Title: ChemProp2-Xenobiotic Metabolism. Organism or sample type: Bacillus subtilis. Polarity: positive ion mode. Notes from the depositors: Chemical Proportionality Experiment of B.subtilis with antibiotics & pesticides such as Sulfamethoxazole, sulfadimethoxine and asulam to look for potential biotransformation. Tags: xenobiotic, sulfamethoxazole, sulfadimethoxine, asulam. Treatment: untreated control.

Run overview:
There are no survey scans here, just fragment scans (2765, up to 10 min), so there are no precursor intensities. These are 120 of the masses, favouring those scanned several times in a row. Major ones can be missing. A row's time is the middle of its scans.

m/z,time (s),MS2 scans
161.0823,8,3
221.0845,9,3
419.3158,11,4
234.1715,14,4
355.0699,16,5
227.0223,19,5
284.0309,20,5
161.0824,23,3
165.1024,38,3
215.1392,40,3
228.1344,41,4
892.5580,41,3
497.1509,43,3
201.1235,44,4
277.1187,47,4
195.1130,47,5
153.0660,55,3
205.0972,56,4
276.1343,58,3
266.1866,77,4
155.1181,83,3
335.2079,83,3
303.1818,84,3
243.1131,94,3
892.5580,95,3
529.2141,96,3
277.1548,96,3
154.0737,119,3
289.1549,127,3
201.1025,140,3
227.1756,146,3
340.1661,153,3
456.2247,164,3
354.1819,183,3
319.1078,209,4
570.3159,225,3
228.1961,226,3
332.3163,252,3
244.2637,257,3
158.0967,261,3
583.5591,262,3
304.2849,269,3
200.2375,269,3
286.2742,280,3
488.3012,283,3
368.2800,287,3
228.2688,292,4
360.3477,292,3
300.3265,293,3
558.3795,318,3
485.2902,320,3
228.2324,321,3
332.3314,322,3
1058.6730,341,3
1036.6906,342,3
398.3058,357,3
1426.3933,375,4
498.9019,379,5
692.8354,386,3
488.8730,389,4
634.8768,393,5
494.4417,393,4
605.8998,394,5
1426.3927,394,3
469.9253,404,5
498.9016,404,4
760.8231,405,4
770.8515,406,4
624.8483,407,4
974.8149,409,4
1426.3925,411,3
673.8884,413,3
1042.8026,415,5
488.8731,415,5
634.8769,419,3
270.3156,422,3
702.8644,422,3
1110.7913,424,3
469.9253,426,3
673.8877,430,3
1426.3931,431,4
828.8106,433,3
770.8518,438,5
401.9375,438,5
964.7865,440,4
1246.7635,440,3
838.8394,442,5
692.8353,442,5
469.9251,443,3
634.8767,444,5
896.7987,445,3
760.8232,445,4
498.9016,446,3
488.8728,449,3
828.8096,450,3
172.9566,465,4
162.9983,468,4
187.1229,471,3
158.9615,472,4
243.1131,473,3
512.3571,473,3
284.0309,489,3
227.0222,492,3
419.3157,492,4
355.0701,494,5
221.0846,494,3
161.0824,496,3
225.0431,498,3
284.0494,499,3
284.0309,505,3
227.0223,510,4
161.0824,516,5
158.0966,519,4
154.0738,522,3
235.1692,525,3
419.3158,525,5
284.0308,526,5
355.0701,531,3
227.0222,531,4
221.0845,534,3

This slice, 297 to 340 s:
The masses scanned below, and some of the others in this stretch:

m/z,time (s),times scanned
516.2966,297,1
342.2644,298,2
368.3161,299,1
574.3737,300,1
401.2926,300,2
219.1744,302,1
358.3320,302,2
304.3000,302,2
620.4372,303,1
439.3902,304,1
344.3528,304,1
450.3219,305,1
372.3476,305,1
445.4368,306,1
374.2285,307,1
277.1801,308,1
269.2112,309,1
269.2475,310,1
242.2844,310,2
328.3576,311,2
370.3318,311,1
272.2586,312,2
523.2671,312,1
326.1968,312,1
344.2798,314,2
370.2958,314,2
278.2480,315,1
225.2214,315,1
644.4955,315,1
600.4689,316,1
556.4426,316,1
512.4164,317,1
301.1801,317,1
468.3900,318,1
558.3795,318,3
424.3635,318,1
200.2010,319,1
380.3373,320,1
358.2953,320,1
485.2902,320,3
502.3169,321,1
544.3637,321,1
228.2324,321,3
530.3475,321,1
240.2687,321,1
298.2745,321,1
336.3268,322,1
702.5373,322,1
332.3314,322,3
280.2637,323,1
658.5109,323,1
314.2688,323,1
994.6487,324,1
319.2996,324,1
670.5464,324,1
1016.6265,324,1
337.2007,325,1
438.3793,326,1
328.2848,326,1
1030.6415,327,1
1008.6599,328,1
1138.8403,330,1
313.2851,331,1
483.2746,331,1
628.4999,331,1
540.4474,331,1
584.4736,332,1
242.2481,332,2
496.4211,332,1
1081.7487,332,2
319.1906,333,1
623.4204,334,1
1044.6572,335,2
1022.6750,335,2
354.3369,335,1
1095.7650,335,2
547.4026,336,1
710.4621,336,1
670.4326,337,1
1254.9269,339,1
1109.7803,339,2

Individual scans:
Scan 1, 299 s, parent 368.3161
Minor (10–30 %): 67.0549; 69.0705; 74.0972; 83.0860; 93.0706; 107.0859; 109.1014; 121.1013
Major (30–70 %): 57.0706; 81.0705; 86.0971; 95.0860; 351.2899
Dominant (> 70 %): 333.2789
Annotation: The ion is C22H42NO3+. (p = 1.00).
Assigned peaks:
m/z 351.2899 C22H39O3+
m/z 333.2789 C22H37O2+
m/z 121.1013 C9H13+
m/z 109.1014 C8H13+
m/z 107.0859 C8H11+
m/z 95.0860 C7H11+
m/z 93.0706 C7H9+
m/z 83.0860 C6H11+
m/z 81.0705 C6H9+
m/z 69.0705 C5H9+
m/z 67.0549 C5H7+
m/z 57.0706 C4H9+

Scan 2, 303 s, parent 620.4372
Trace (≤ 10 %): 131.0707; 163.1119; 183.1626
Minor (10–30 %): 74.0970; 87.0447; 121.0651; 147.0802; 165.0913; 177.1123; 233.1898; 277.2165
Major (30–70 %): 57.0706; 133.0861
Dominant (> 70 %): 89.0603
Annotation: The ion is C32H62NO10+. (p = 1.00).
Assigned peaks:
m/z 277.2165 C18H29O2+
m/z 233.1898 C16H25O+
m/z 177.1123 C8H17O4+
m/z 165.0913 C10H13O2+
m/z 163.1119 C11H15O+
m/z 147.0802 C10H11O+
m/z 133.0861 C6H13O3+
m/z 131.0707 C6H11O3+
m/z 121.0651 C8H9O+
m/z 89.0603 C4H9O2+
m/z 87.0447 C4H7O2+
m/z 57.0706 C4H9+

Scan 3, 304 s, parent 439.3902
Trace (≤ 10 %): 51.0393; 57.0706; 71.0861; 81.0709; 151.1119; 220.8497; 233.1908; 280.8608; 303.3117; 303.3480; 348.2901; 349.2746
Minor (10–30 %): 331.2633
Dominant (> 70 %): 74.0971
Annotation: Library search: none. Candidate ion formulas, none certain: C26H51N2O3+, score 0.50. Small ions: 151.1119 C10H15O+, 74.0971 C4H12N+.

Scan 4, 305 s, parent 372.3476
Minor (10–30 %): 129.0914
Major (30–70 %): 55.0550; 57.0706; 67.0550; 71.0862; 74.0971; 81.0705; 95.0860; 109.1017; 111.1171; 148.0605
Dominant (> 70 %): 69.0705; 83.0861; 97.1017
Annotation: The ion is C22H46NO3+. (p = 0.99).
Assigned peaks:
m/z 129.0914 C7H13O2+
m/z 111.1171 C8H15+
m/z 109.1017 C8H13+
m/z 97.1017 C7H13+
m/z 95.0860 C7H11+
m/z 83.0861 C6H11+
m/z 81.0705 C6H9+
m/z 71.0862 C5H11+
m/z 69.0705 C5H9+
m/z 67.0550 C5H7+
m/z 57.0706 C4H9+
m/z 55.0550 C4H7+

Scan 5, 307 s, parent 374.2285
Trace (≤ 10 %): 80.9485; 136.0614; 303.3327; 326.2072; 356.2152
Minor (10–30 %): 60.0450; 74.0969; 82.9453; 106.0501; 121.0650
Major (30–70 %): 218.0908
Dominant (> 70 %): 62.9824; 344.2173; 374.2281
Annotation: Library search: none. No confident formula. Small ions: 121.0650 C8H9O+, 106.0501 C3H8NO3+, 74.0969 C4H12N+.

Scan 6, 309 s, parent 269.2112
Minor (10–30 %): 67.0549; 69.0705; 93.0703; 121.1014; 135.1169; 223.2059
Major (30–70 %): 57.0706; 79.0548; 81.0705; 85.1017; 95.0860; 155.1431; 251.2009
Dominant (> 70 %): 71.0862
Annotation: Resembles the [M+H-H2O]+ spectrum of 8-hydroxy-8-(3-octyloxiran-2-yl)octanoic acid (CCCCCCCCC1OC1C(O)CCCCCCC(=O)O, m/z 297.2424); the precursor differs by -C2H4. 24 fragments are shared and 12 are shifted. Ion formula C16H29O3+. The formula is firmer than the structure.
Assigned peaks:
m/z 251.2009 C16H27O2+
m/z 223.2059 C15H27O+
m/z 155.1431 C10H19O+
m/z 135.1169 C10H15+
m/z 121.1014 C9H13+
m/z 95.0860 C7H11+
m/z 93.0703 C7H9+
m/z 85.1017 C6H13+
m/z 81.0705 C6H9+
m/z 79.0548 C6H7+
m/z 71.0862 C5H11+
m/z 69.0705 C5H9+
m/z 67.0549 C5H7+
m/z 57.0706 C4H9+

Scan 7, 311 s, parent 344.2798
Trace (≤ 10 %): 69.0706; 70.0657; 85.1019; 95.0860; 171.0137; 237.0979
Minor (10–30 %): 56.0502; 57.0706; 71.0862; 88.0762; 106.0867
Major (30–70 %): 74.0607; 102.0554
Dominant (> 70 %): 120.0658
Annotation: The ion is C19H38NO4+. (p = 1.00). Likely class: Carboxylic acids and derivatives.
Assigned peaks:
m/z 120.0658 C4H10NO3+
m/z 106.0867 C4H12NO2+
m/z 102.0554 C4H8NO2+
m/z 95.0860 C7H11+
m/z 88.0762 C4H10NO+
m/z 85.1019 C6H13+
m/z 74.0607 C3H8NO+
m/z 71.0862 C5H11+
m/z 70.0657 C4H8N+
m/z 69.0706 C5H9+
m/z 57.0706 C4H9+
m/z 56.0502 C3H6N+

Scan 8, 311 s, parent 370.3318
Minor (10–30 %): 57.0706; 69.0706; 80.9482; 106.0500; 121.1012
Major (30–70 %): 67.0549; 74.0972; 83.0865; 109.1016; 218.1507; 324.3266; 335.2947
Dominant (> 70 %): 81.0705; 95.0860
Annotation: Ion C22H44NO3+, likely [M+H]+ of C22H43NO3; structure open. (p = 0.81). Likely class: Carboxylic acids and derivatives.
Assigned peaks:
m/z 335.2947 C22H39O2+
m/z 324.3266 C21H42NO+
m/z 121.1012 C9H13+
m/z 109.1016 C8H13+
m/z 106.0500 C3H8NO3+
m/z 95.0860 C7H11+
m/z 83.0865 C6H11+
m/z 81.0705 C6H9+
m/z 74.0972 C4H12N+
m/z 69.0706 C5H9+
m/z 67.0549 C5H7+
m/z 57.0706 C4H9+

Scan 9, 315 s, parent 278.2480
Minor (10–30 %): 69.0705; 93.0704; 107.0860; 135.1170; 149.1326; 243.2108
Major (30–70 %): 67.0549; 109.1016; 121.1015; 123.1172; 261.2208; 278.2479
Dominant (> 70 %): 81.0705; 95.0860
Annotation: The ion is C18H32NO+. (p = 0.98). Likely class: Fatty Acyls.
Assigned peaks:
m/z 278.2479 precursor
m/z 243.2108 C18H27+
m/z 149.1326 C11H17+
m/z 135.1170 C10H15+
m/z 123.1172 C9H15+
m/z 121.1015 C9H13+
m/z 109.1016 C8H13+
m/z 107.0860 C8H11+
m/z 95.0860 C7H11+
m/z 93.0704 C7H9+
m/z 81.0705 C6H9+
m/z 69.0705 C5H9+
m/z 67.0549 C5H7+

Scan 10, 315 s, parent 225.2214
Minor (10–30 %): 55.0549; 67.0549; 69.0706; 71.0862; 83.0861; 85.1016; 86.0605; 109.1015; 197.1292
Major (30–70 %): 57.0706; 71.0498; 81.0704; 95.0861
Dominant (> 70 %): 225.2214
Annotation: The ion is C15H29O+. (p = 0.98).
Assigned peaks:
m/z 225.2214 precursor
m/z 109.1015 C8H13+
m/z 95.0861 C7H11+
m/z 85.1016 C6H13+
m/z 83.0861 C6H11+
m/z 81.0704 C6H9+
m/z 71.0862 C5H11+
m/z 71.0498 C4H7O+
m/z 69.0706 C5H9+
m/z 67.0549 C5H7+
m/z 57.0706 C4H9+
m/z 55.0549 C4H7+

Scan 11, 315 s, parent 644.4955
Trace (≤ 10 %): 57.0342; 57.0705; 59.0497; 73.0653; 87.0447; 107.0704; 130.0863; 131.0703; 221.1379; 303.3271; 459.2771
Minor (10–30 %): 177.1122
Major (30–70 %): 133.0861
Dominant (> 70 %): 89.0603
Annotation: Ion C32H70NO11+, likely [M+NH4]+ of C32H66O11; structure open. (p = 0.89). Likely class: Organooxygen compounds.
Assigned peaks:
m/z 177.1122 C8H17O4+
m/z 133.0861 C6H13O3+
m/z 89.0603 C4H9O2+
m/z 87.0447 C4H7O2+
Structure candidates for C32H66O11 [M+NH4]+, most likely first:
CCCCCCCCCCCCOCCOCCOCCOCCOCCOCCOCCOCCOCCOCCO 0.37
CC(C)CC(C)CC(CC(C)C)OCCOCCOCCOCCOCCOCCOCCOCCOCCOCCO 0.06
CCCCCCCCCCC(C)OCCOCCOCCOCCOCCOCCOCCOCCOCCOCCO (in silico) 0.04
not listed 0.53

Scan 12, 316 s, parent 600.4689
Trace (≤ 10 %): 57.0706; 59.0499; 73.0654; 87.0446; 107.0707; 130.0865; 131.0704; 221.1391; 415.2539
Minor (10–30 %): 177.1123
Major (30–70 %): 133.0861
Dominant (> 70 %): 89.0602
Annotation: Likely Polidocanol, CCCCCCCCCCCCOCCOCCOCCOCCOCCOCCOCCOCCOCCO or a close isomer (C30H62O10, [M+NH4]+). (p = 0.86). Likely class: Organooxygen compounds.
Assigned peaks:
m/z 177.1123 C8H17O4+
m/z 133.0861 C6H13O3+
m/z 89.0602 C4H9O2+
m/z 87.0446 C4H7O2+

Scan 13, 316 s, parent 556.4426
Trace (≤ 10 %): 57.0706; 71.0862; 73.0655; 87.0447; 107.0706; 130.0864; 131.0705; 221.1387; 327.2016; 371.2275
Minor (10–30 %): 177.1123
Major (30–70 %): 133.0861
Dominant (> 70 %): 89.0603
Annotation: Likely Octaethylene glycol monododecyl ether, CCCCCCCCCCCCOCCOCCOCCOCCOCCOCCOCCOCCO or a close isomer (C28H58O9, [M+NH4]+). (p = 0.71). Likely class: Organooxygen compounds.
Assigned peaks:
m/z 371.2275 C16H35O9+
m/z 177.1123 C8H17O4+
m/z 133.0861 C6H13O3+
m/z 89.0603 C4H9O2+
m/z 87.0447 C4H7O2+

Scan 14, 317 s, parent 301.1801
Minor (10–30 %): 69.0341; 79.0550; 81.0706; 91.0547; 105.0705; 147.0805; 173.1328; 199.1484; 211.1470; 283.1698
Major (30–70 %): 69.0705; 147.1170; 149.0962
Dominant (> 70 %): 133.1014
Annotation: The ion is C19H25O3+. (p = 1.00).
Assigned peaks:
m/z 283.1698 C19H23O2+
m/z 199.1484 C15H19+
m/z 173.1328 C13H17+
m/z 149.0962 C10H13O+
m/z 147.1170 C11H15+
m/z 147.0805 C10H11O+
m/z 133.1014 C10H13+
m/z 105.0705 C8H9+
m/z 91.0547 C7H7+
m/z 81.0706 C6H9+
m/z 79.0550 C6H7+
m/z 69.0705 C5H9+
m/z 69.0341 C4H5O+

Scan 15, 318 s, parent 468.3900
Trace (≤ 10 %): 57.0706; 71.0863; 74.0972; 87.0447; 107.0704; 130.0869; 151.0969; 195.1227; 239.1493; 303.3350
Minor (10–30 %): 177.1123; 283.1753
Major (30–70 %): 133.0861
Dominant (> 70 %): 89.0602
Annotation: Ion C24H54NO7+, likely [M+NH4]+ of C24H50O7; structure open. (p = 0.84). Likely class: Organooxygen compounds.
Assigned peaks:
m/z 283.1753 C12H27O7+
Structure candidates for C24H50O7 [M+NH4]+, most likely first:
Hexaethylene glycol monododecyl ether, CCCCCCCCCCCCOCCOCCOCCOCCOCCOCCO 0.38
CCCCCCCCCCC(C)OCCOCCOCCOCCOCCOCCO (in silico) 0.05
not listed 0.57

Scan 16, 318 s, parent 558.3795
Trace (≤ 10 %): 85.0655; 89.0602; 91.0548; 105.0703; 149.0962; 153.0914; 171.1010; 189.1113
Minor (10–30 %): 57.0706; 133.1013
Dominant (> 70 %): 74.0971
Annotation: The ion is best explained as C33H52NO6+.
Assigned peaks:
m/z 133.1013 C10H13+
m/z 74.0971 C4H12N+
m/z 57.0706 C4H9+

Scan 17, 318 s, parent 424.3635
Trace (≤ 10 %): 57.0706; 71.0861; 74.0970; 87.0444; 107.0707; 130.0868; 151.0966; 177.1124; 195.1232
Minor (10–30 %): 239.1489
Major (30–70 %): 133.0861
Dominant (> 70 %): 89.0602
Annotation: Likely Laureth-5, CCCCCCCCCCCCOCCOCCOCCOCCOCCO or a close isomer (C22H46O6, [M+NH4]+). (p = 0.78). Likely class: Organooxygen compounds.
Assigned peaks:
m/z 239.1489 C10H23O6+
m/z 195.1232 C8H19O5+
m/z 151.0966 C6H15O4+
Structure candidates for C22H46O6 [M+NH4]+, most likely first:
Laureth-5, CCCCCCCCCCCCOCCOCCOCCOCCOCCO 0.49
CCCCCCCCCCC(C)OCCOCCOCCOCCOCCO 0.17
CCCCCCCCCC(CC)OCCOCCOCCOCCOCCO 0.09
CCCCCCCC(CCCC)OCCOCCOCCOCCOCCO 0.04
not listed 0.21

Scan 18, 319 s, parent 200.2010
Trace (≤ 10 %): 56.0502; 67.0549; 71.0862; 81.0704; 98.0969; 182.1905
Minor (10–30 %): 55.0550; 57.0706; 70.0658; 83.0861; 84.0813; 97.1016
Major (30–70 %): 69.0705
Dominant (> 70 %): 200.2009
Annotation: Ion C12H26NO+, likely [M+H]+ of C12H25NO; structure open. (p = 0.87).
Assigned peaks:
m/z 200.2009 precursor
m/z 182.1905 C12H24N+
m/z 98.0969 C6H12N+
m/z 97.1016 C7H13+
m/z 84.0813 C5H10N+
m/z 83.0861 C6H11+
m/z 81.0704 C6H9+
m/z 71.0862 C5H11+
m/z 70.0658 C4H8N+
m/z 69.0705 C5H9+
m/z 67.0549 C5H7+
m/z 57.0706 C4H9+
m/z 56.0502 C3H6N+
m/z 55.0550 C4H7+

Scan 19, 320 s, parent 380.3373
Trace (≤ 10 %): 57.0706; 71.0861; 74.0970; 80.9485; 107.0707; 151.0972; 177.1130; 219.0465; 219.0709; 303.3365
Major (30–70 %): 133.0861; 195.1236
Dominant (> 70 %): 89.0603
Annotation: [M+NH4]+ of C20H42O5; a weak lead is 3,6,9,12-Tetraoxatetracosan-1-ol, CCCCCCCCCCCCOCCOCCOCCOCCO or something close to it. (p = 0.68). Likely class: Organooxygen compounds.
Assigned peaks:
m/z 195.1236 C8H19O5+
m/z 151.0972 C6H15O4+
m/z 107.0707 C4H11O3+
m/z 71.0861 C5H11+
m/z 57.0706 C4H9+

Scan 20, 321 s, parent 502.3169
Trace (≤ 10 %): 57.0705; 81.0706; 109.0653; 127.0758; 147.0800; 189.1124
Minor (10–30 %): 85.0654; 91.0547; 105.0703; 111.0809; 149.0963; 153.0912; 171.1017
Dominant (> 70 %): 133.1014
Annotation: Likely CCCc1ccc(C2OC(C(O)CO)C3OC(c4ccc(CCC)cc4)OC(CCC)C3O2)cc1 (C29H40O6, [M+NH4]+). (p = 0.80). Likely class: Benzene and substituted derivatives.
Assigned peaks:
m/z 189.1124 C9H17O4+
m/z 171.1017 C9H15O3+
m/z 153.0912 C9H13O2+
m/z 149.0963 C10H13O+
m/z 147.0800 C10H11O+
m/z 133.1014 C10H13+
m/z 127.0758 C7H11O2+
m/z 111.0809 C7H11O+
m/z 109.0653 C7H9O+
m/z 105.0703 C8H9+
m/z 91.0547 C7H7+ benzyl/tropylium
m/z 85.0654 C5H9O+
m/z 81.0706 C6H9+
m/z 57.0705 C4H9+
Structure candidates for C29H40O6 [M+NH4]+, most likely first:
CCCc1ccc(C2OC(C(O)CO)C3OC(c4ccc(CCC)cc4)OC(CCC)C3O2)cc1 0.80
not listed 0.20

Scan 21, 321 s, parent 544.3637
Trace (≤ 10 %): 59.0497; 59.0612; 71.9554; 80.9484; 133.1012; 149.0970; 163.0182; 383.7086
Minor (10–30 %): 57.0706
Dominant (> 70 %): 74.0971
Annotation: Tentative composition C32H50NO6+. (p = 0.66).
Assigned peaks:
m/z 133.1012 C10H13+
m/z 74.0971 C4H12N+
m/z 59.0497 C3H7O+
m/z 57.0706 C4H9+

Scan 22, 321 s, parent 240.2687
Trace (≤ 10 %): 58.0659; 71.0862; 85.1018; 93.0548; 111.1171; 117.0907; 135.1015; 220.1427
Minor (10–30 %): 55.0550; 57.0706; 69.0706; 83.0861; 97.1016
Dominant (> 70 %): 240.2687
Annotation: Ion C16H34N+, likely [M+H]+ of C16H33N; structure open. (p = 0.91).
Assigned peaks:
m/z 240.2687 precursor
m/z 111.1171 C8H15+
m/z 97.1016 C7H13+
m/z 85.1018 C6H13+
m/z 83.0861 C6H11+
m/z 71.0862 C5H11+
m/z 69.0706 C5H9+
m/z 58.0659 C3H8N+
m/z 57.0706 C4H9+
m/z 55.0550 C4H7+
Structure candidates for C16H33N [M+H]+, most likely first:
2-decyl-6-methylpiperidine, CCCCCCCCCCC1CCCC(C)N1 0.36
hexadec-7-en-1-amine, CCCCCCCCC=CCCCCCCN 0.09
not listed 0.55

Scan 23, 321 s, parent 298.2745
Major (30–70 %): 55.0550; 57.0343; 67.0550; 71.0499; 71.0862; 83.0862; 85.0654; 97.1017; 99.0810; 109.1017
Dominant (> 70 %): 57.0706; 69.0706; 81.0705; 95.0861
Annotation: Ion C18H36NO2+, likely [M+H]+ of C18H35NO2; structure open. (p = 0.75).
Assigned peaks:
m/z 109.1017 C8H13+
m/z 99.0810 C6H11O+
m/z 97.1017 C7H13+
m/z 95.0861 C7H11+
m/z 85.0654 C5H9O+
m/z 83.0862 C6H11+
m/z 81.0705 C6H9+
m/z 71.0862 C5H11+
m/z 71.0499 C4H7O+
m/z 69.0706 C5H9+
m/z 67.0550 C5H7+
m/z 57.0706 C4H9+
m/z 57.0343 C3H5O+
m/z 55.0550 C4H7+

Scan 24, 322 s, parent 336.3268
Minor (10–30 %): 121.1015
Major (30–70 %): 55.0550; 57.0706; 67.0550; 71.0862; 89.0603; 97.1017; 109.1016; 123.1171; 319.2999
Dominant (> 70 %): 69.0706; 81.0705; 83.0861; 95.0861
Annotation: A weak lead: FA 22:2 amide, C22H41NO, [M+H]+. (p = 0.61).
Assigned peaks:
m/z 319.2999 C22H39O+
m/z 123.1171 C9H15+
m/z 121.1015 C9H13+
m/z 109.1016 C8H13+
m/z 97.1017 C7H13+
m/z 95.0861 C7H11+
m/z 83.0861 C6H11+
m/z 81.0705 C6H9+
m/z 71.0862 C5H11+
m/z 69.0706 C5H9+
m/z 67.0550 C5H7+
m/z 57.0706 C4H9+
m/z 55.0550 C4H7+

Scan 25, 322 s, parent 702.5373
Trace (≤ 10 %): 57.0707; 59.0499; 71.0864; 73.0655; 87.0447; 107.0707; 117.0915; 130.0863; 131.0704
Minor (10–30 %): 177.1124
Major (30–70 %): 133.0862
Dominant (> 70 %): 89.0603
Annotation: Tentative composition C35H76NO12+. (p = 0.58).
Assigned peaks:
m/z 177.1124 C8H17O4+
m/z 133.0862 C6H13O3+
m/z 89.0603 C4H9O2+
m/z 87.0447 C4H7O2+
Structure candidates for C35H72O12 [M+NH4]+, most likely first:
CCCCCCCCCCCCCOCCOCCOCCOCCOCCOCCOCCOCCOCCOCCOCCO 0.41
not listed 0.59

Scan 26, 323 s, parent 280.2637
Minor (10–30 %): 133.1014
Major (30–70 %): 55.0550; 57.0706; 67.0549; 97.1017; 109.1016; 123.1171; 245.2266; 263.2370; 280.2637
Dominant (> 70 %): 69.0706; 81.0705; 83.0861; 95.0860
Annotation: Elutes with scan 23, and the two masses fit one molecule, C18H35NO2, as [M+H]+ there and [M+H-H2O]+ here. From this scan alone: A weak lead: FA 18:2 amide, C18H33NO, [M+H]+. (p = 0.66).
Assigned peaks:
m/z 280.2637 precursor
m/z 263.2370 C18H31O+
m/z 245.2266 C18H29+
m/z 133.1014 C10H13+
m/z 123.1171 C9H15+
m/z 109.1016 C8H13+
m/z 97.1017 C7H13+
m/z 95.0860 C7H11+
m/z 83.0861 C6H11+
m/z 81.0705 C6H9+
m/z 69.0706 C5H9+
m/z 67.0549 C5H7+
m/z 57.0706 C4H9+
m/z 55.0550 C4H7+

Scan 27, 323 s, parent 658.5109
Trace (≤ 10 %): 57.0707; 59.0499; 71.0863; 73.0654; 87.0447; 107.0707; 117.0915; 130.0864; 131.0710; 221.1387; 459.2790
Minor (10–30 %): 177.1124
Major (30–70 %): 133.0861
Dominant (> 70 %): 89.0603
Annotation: Ion C33H72NO11+, likely [M+NH4]+ of C33H68O11; structure open. (p = 0.78). Likely class: Organooxygen compounds.
Assigned peaks:
m/z 177.1124 C8H17O4+
m/z 133.0861 C6H13O3+
m/z 89.0603 C4H9O2+
m/z 87.0447 C4H7O2+
Structure candidates for C33H68O11 [M+NH4]+, most likely first:
C13-Alcohol-10-ethoxylate, CCCCCCCCCCCCCOCCOCCOCCOCCOCCOCCOCCOCCOCCOCCO 0.23
CCCCCCCCCCCC(C)OCCOCCOCCOCCOCCOCCOCCOCCOCCOCCO 0.20
CC(C)CCCCCCCCCCOCCOCCOCCOCCOCCOCCOCCOCCOCCOCCO 0.05
not listed 0.52

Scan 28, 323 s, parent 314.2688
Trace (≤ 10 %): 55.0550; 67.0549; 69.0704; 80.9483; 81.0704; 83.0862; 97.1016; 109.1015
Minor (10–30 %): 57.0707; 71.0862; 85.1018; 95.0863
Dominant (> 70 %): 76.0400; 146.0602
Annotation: The ion is C18H36NO3+. (p = 1.00). Likely class: Carboxylic acids and derivatives.
Assigned peaks:
m/z 109.1015 C8H13+
m/z 95.0863 C7H11+
m/z 85.1018 C6H13+
m/z 83.0862 C6H11+
m/z 81.0704 C6H9+
m/z 76.0400 C2H6NO2+
m/z 71.0862 C5H11+
m/z 69.0704 C5H9+
m/z 57.0707 C4H9+
m/z 55.0550 C4H7+

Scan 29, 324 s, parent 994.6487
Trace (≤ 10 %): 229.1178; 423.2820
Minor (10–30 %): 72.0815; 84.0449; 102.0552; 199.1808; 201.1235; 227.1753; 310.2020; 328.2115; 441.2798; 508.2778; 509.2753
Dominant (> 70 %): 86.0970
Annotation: Ion C50H88N7O13+, likely [M+H]+ of C50H87N7O13; structure open. (p = 0.95). Likely class: Peptidomimetics.
Assigned peaks:
m/z 509.2753 C27H41O9+
m/z 441.2798 C31H37O2+
m/z 423.2820 C18H39N4O7+
m/z 328.2115 C15H28N4O4+•
m/z 310.2020 C17H28NO4+
m/z 227.1753 C12H23N2O2+
m/z 201.1235 C9H17N2O3+
m/z 199.1808 C11H23N2O+
m/z 102.0552 C4H8NO2+
m/z 86.0970 C5H12N+
m/z 84.0449 C4H6NO+
m/z 72.0815 C4H10N+
Structure candidates for C50H87N7O13 [M+H]+, most likely first:
CCCCCCCCCC1CC(=O)NC(CCC(=O)O)C(=O)NC(CC(C)C)C(=O)NC(CC(C)C)C(=O)NC(C(C)C)C(=O)NC(CC(=O)O)C(=O)NC(CC(C)C)C(=O)NC(CC(C)C)C(=O)O1 0.23
Lipopeptide NO, CC(C)CCCCCCC1CC(=O)NC(CCC(=O)O)C(=O)NC(CC(C)C)C(=O)NC(CC(C)C)C(=O)NC(C(C)C)C(=O)NC(CC(=O)O)C(=O)NC(CC(C)C)C(=O)NC(CC(C)C)C(=O)O1 0.20
not listed 0.57

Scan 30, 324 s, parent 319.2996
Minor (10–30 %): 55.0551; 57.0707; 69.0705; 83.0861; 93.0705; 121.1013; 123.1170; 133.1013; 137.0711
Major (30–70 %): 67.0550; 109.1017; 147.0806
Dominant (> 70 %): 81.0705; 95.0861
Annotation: Comes out with scan 24, and together they fit one molecule, C22H41NO, as [M+H]+ there and [M+H-NH3]+ here. So this ion is probably C22H39O+.
Assigned peaks:
m/z 133.1013 C10H13+
m/z 123.1170 C9H15+
m/z 121.1013 C9H13+
m/z 109.1017 C8H13+
m/z 95.0861 C7H11+
m/z 93.0705 C7H9+
m/z 83.0861 C6H11+
m/z 81.0705 C6H9+
m/z 69.0705 C5H9+
m/z 67.0550 C5H7+
m/z 57.0707 C4H9+
m/z 55.0551 C4H7+

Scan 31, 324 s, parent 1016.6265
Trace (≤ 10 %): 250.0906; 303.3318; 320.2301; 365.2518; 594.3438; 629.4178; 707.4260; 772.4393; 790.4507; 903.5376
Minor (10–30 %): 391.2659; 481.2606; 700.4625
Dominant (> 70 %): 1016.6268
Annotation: [M+Na]+ of C50H87N7O13; a weak lead is Lipopeptide NO, CC(C)CCCCCCC1CC(=O)NC(CCC(=O)O)C(=O)NC(CC(C)C)C(=O)NC(CC(C)C)C(=O)NC(C(C)C)C(=O)NC(CC(=O)O)C(=O)NC(CC(C)C)C(=O)NC(CC(C)C)C(=O)O1 or something close to it. (p = 0.52). Likely class: Peptidomimetics.
Assigned peaks:
m/z 1016.6268 precursor
m/z 903.5376 C47H75N4O13+
m/z 790.4507 C41H64N3O12+
m/z 391.2659 C14H36N6NaO5+
m/z 365.2518 C14H33N6O5+
m/z 320.2301 C13H30N5O4+
Structure candidates for C50H87N7O13 [M+Na]+, most likely first:
Lipopeptide NO, CC(C)CCCCCCC1CC(=O)NC(CCC(=O)O)C(=O)NC(CC(C)C)C(=O)NC(CC(C)C)C(=O)NC(C(C)C)C(=O)NC(CC(=O)O)C(=O)NC(CC(C)C)C(=O)NC(CC(C)C)C(=O)O1 0.15
CCCCCCCCCC1CC(=O)NC(CCC(=O)O)C(=O)NC(CC(C)C)C(=O)NC(CC(C)C)C(=O)NC(C(C)C)C(=O)NC(CC(=O)O)C(=O)NC(CC(C)C)C(=O)NC(CC(C)C)C(=O)O1 0.09
CCC(C)C1NC(=O)C(CC(C)C)NC(=O)C(CC(=O)O)NC(=O)C(C(C)C)NC(=O)C(CC(C)C)NC(=O)C(CC(C)C)NC(=O)C(CCC(=O)O)NC(=O)CC(CCCCCCC(C)C)OC1=O (in silico) 0.03
not listed 0.73

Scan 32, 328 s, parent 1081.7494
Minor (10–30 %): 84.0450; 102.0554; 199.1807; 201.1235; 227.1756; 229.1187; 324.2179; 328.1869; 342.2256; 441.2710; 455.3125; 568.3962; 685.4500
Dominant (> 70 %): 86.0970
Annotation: Ion C55H101N8O13+, likely [M+NH4]+ of C55H97N7O13; structure open. (p = 0.94). Likely class: Peptidomimetics.
Assigned peaks:
m/z 455.3125 C24H43N2O6+
m/z 342.2256 C14H28N7O3+
m/z 328.1869 C15H26N3O5+
m/z 324.2179 C18H30NO4+
m/z 229.1187 C10H17N2O4+
m/z 227.1756 C12H23N2O2+
m/z 201.1235 C9H17N2O3+
m/z 199.1807 C11H23N2O+
m/z 102.0554 C4H8NO2+
m/z 86.0970 C5H12N+
m/z 84.0450 C4H6NO+

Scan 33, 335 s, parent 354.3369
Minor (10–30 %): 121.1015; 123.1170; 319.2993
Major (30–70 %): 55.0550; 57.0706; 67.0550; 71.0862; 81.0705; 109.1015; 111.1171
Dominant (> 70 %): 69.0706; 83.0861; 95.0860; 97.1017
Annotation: The ion is C22H44NO2+. (p = 1.00). Likely class: Fatty Acyls.
Assigned peaks:
m/z 123.1170 C9H15+
m/z 121.1015 C9H13+
m/z 111.1171 C8H15+
m/z 109.1015 C8H13+
m/z 97.1017 C7H13+
m/z 95.0860 C7H11+
m/z 83.0861 C6H11+
m/z 81.0705 C6H9+
m/z 71.0862 C5H11+
m/z 69.0706 C5H9+
m/z 67.0550 C5H7+
m/z 57.0706 C4H9+
m/z 55.0550 C4H7+

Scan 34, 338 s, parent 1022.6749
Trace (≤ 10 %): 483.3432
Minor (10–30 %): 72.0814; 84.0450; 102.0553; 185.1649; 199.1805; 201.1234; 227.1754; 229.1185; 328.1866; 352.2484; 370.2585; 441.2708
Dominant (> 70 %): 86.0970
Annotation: Ion C52H92N7O13+, likely [M+H]+ of C52H91N7O13; structure open. (p = 0.99). Likely class: Peptidomimetics.
Assigned peaks:
m/z 483.3432 C26H47N2O6+
m/z 370.2585 C18H34N4O4+•
m/z 352.2484 C20H34NO4+
m/z 229.1185 C10H17N2O4+
m/z 227.1754 C12H23N2O2+
m/z 201.1234 C9H17N2O3+
m/z 199.1805 C11H23N2O+
m/z 185.1649 C10H21N2O+
m/z 102.0553 C4H8NO2+
m/z 86.0970 C5H12N+
m/z 84.0450 C4H6NO+
m/z 72.0814 C4H10N+
Structure candidates for C52H91N7O13 [M+H]+, most likely first:
CC(C)CCCCCCCCCC1CC(=O)NC(CCC(=O)O)C(=O)NC(CC(C)C)C(=O)NC(CC(C)C)C(=O)NC(C(C)C)C(=O)NC(CC(=O)O)C(=O)NC(CC(C)C)C(=O)NC(C(C)C)C(=O)O1 0.44
CCC(C)CCCCCCCCC1CC(=O)NC(CCC(=O)O)C(=O)NC(CC(C)C)C(=O)NC(CC(C)C)C(=O)NC(C(C)C)C(=O)NC(CC(=O)O)C(=O)NC(CC(C)C)C(=O)NC(C(C)C)C(=O)O1 0.12
CCCCCCCCCCCCCC1OC(=O)C(CC(C)C)NC(=O)C(CC(C)C)NC(=O)C(CC(=O)O)NC(=O)C(C(C)C)NC(=O)C(CC(C)C)NC(=O)C(C(C)C)NC(=O)C(CCC(=O)O)NC1=O 0.04
not listed 0.40

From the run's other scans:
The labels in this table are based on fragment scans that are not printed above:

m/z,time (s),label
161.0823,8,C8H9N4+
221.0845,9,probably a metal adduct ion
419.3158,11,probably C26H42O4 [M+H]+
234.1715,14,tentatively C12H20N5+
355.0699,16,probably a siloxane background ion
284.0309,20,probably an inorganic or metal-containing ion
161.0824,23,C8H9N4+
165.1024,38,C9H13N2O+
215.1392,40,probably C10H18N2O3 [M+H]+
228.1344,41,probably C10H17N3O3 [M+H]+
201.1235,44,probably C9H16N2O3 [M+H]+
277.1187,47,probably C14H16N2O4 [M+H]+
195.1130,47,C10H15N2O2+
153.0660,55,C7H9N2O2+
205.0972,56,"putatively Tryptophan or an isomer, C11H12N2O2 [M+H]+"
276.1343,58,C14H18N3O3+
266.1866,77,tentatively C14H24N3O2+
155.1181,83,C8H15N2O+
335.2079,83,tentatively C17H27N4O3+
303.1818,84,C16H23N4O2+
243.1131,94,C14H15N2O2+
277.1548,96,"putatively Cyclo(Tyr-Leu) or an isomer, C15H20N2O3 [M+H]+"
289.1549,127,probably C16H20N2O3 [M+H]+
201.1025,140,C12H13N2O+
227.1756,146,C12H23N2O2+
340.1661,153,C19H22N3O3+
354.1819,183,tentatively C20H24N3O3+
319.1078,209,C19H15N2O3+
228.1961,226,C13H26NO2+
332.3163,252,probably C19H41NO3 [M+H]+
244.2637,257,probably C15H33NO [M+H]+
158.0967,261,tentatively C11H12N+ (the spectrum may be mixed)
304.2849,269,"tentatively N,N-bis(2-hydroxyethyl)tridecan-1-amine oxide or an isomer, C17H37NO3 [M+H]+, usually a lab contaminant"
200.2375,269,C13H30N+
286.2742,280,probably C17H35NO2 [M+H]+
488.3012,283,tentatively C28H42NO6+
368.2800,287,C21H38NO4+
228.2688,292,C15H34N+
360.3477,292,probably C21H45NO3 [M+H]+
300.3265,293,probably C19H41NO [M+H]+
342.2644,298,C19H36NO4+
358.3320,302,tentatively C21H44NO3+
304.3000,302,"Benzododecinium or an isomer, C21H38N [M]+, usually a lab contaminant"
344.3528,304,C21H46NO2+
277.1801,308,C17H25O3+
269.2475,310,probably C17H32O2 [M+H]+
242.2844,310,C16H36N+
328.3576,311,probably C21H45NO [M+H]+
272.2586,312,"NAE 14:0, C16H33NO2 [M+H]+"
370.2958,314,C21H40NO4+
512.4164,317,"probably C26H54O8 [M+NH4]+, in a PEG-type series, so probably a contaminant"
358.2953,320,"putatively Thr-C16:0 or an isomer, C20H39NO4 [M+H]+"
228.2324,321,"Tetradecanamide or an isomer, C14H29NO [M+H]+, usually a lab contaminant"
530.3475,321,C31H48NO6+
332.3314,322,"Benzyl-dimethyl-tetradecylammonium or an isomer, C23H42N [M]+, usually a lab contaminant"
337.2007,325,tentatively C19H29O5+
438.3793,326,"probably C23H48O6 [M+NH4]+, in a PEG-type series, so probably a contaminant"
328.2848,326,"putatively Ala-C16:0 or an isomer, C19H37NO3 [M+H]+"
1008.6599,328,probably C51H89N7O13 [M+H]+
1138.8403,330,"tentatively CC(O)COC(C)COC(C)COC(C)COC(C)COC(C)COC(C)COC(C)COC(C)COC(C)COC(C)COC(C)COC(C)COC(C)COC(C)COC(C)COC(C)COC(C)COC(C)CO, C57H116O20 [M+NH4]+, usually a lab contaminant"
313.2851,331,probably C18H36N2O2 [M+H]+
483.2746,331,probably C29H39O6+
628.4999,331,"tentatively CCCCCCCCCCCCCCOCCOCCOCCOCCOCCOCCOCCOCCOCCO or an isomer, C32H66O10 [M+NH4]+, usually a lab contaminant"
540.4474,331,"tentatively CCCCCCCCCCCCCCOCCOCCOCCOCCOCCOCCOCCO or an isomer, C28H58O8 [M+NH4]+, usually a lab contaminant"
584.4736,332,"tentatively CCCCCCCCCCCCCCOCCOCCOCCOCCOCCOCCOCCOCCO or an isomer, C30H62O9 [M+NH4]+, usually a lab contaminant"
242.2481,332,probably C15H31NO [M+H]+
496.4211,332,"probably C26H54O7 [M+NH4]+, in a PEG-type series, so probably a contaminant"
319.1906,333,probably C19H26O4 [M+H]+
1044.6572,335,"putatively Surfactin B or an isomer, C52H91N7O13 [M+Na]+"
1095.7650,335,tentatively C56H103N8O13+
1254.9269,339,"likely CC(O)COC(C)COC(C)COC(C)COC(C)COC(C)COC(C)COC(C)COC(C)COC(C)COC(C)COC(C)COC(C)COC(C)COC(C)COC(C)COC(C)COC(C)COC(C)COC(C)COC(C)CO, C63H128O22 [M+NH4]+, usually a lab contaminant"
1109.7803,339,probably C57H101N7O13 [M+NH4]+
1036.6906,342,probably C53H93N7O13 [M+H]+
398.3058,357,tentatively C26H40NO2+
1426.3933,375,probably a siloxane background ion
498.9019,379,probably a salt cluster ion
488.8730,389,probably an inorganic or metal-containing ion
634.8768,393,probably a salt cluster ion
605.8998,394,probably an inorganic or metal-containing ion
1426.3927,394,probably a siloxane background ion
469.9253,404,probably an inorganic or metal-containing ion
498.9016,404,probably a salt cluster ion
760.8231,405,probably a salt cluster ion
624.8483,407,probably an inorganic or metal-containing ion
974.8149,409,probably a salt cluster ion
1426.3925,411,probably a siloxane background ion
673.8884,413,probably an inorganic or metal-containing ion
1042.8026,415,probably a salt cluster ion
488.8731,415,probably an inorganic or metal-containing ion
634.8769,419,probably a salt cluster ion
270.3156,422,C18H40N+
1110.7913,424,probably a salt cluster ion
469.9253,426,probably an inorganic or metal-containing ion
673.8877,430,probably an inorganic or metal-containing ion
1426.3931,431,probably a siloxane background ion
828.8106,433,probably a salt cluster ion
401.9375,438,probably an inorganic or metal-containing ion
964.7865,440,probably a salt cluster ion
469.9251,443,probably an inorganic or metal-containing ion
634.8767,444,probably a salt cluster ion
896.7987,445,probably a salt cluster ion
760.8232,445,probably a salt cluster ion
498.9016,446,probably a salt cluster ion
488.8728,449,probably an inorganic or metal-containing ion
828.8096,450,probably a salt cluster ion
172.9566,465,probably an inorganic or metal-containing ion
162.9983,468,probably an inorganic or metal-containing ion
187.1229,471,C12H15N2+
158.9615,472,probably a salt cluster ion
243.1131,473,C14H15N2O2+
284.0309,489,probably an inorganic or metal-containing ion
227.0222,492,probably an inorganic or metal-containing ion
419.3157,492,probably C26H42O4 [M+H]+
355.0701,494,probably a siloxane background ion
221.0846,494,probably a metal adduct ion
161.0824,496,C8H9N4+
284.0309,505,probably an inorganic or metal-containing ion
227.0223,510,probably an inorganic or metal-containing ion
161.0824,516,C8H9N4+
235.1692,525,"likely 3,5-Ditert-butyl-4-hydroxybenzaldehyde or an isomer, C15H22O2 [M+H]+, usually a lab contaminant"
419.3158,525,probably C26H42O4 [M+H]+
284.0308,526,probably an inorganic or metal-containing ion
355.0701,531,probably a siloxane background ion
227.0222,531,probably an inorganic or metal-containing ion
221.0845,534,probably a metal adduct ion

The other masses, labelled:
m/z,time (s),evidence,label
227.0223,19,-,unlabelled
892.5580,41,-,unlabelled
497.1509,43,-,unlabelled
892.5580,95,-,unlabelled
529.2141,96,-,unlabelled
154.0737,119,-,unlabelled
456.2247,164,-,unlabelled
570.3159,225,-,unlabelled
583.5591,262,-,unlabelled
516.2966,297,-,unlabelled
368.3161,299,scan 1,C22H42NO3+
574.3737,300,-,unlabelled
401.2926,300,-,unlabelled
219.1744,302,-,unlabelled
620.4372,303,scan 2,C32H62NO10+
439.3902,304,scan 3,unlabelled
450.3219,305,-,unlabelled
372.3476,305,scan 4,C22H46NO3+
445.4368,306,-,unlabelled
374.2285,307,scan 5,unlabelled
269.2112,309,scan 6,C16H29O3+
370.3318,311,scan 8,probably C22H43NO3 [M+H]+
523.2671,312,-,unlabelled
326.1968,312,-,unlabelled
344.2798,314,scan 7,C19H38NO4+
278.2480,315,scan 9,C18H32NO+
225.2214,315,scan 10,C15H29O+
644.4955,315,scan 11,"probably C32H66O11 [M+NH4]+, in a PEG-type series, so probably a contaminant"
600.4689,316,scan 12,"likely Polidocanol or an isomer, C30H62O10 [M+NH4]+, usually a lab contaminant"
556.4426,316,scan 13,"likely Octaethylene glycol monododecyl ether or an isomer, C28H58O9 [M+NH4]+, usually a lab contaminant"
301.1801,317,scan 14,C19H25O3+
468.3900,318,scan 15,"probably C24H50O7 [M+NH4]+, in a PEG-type series, so probably a contaminant"
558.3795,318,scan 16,C33H52NO6+
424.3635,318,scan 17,"likely Laureth-5 or an isomer, C22H46O6 [M+NH4]+, usually a lab contaminant"
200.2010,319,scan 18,probably C12H25NO [M+H]+
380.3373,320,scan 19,"tentatively 3,6,9,12-Tetraoxatetracosan-1-ol or an isomer, C20H42O5 [M+NH4]+, usually a lab contaminant"
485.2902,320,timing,probably [M+H]+ of the molecule that gives 502.3169 (C29H40O6)
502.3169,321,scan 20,"likely CCCc1ccc(C2OC(C(O)CO)C3OC(c4ccc(CCC)cc4)OC(CCC)C3O2)cc1, C29H40O6 [M+NH4]+"
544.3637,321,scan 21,tentatively C32H50NO6+
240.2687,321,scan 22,probably C16H33N [M+H]+
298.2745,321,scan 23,probably C18H35NO2 [M+H]+
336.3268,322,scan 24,"tentatively FA 22:2 amide, C22H41NO [M+H]+, usually a lab contaminant"
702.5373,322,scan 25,tentatively C35H76NO12+
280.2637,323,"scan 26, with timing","tentatively FA 18:2 amide, C18H33NO [M+H]+, though it may just be [M+H-H2O]+ of the molecule that gives 298.2745 (C18H35NO2)"
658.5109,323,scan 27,probably C33H68O11 [M+NH4]+
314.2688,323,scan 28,C18H36NO3+
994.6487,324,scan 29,probably C50H87N7O13 [M+H]+
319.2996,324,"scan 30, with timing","probably [M+H-NH3]+ of the molecule that gives 336.3268 (tentatively FA 22:2 amide), usually a lab contaminant"
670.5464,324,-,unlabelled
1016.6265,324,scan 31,"tentatively Lipopeptide NO or an isomer, C50H87N7O13 [M+Na]+"
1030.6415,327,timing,probably [M+Na]+ of the molecule that gives 1008.6599 (C51H89N7O13)
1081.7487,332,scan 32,probably C55H97N7O13 [M+NH4]+
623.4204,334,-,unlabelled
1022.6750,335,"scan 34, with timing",probably [M+H]+ of the molecule that gives 1044.6572 (putatively Surfactin B or an isomer)
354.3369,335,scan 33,C22H44NO2+
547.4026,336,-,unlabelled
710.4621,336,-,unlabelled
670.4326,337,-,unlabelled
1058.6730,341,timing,probably [M+Na]+ of the molecule that gives 1036.6906 (C53H93N7O13)
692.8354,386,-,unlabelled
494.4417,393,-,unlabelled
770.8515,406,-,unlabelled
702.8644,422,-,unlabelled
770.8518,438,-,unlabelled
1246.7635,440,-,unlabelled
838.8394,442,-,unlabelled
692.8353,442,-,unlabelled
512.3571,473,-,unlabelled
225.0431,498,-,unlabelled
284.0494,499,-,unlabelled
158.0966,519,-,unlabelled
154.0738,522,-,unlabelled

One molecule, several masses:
- At 321 s, 2 masses probably come from one molecule, likely CCCc1ccc(C2OC(C(O)CO)C3OC(c4ccc(CCC)cc4)OC(CCC)C3O2)cc1 (C29H40O6): 502.3169 [M+NH4]+ and 485.2902 [M+H]+.
- At 322 s, 2 masses probably come from one molecule, tentatively FA 22:2 amide (C22H41NO), usually a lab contaminant: 336.3268 [M+H]+ and 319.2996 [M+H-NH3]+.
- At 328 s, 2 masses probably come from one molecule, C51H89N7O13: 1008.6599 [M+H]+ and 1030.6415 [M+Na]+.
- At 335 s, 2 masses probably come from one molecule, putatively Surfactin B or an isomer (C52H91N7O13): 1044.6572 [M+Na]+ and 1022.6750 [M+H]+.
- At 342 s, 2 masses probably come from one molecule, C53H93N7O13: 1036.6906 [M+H]+ and 1058.6730 [M+Na]+.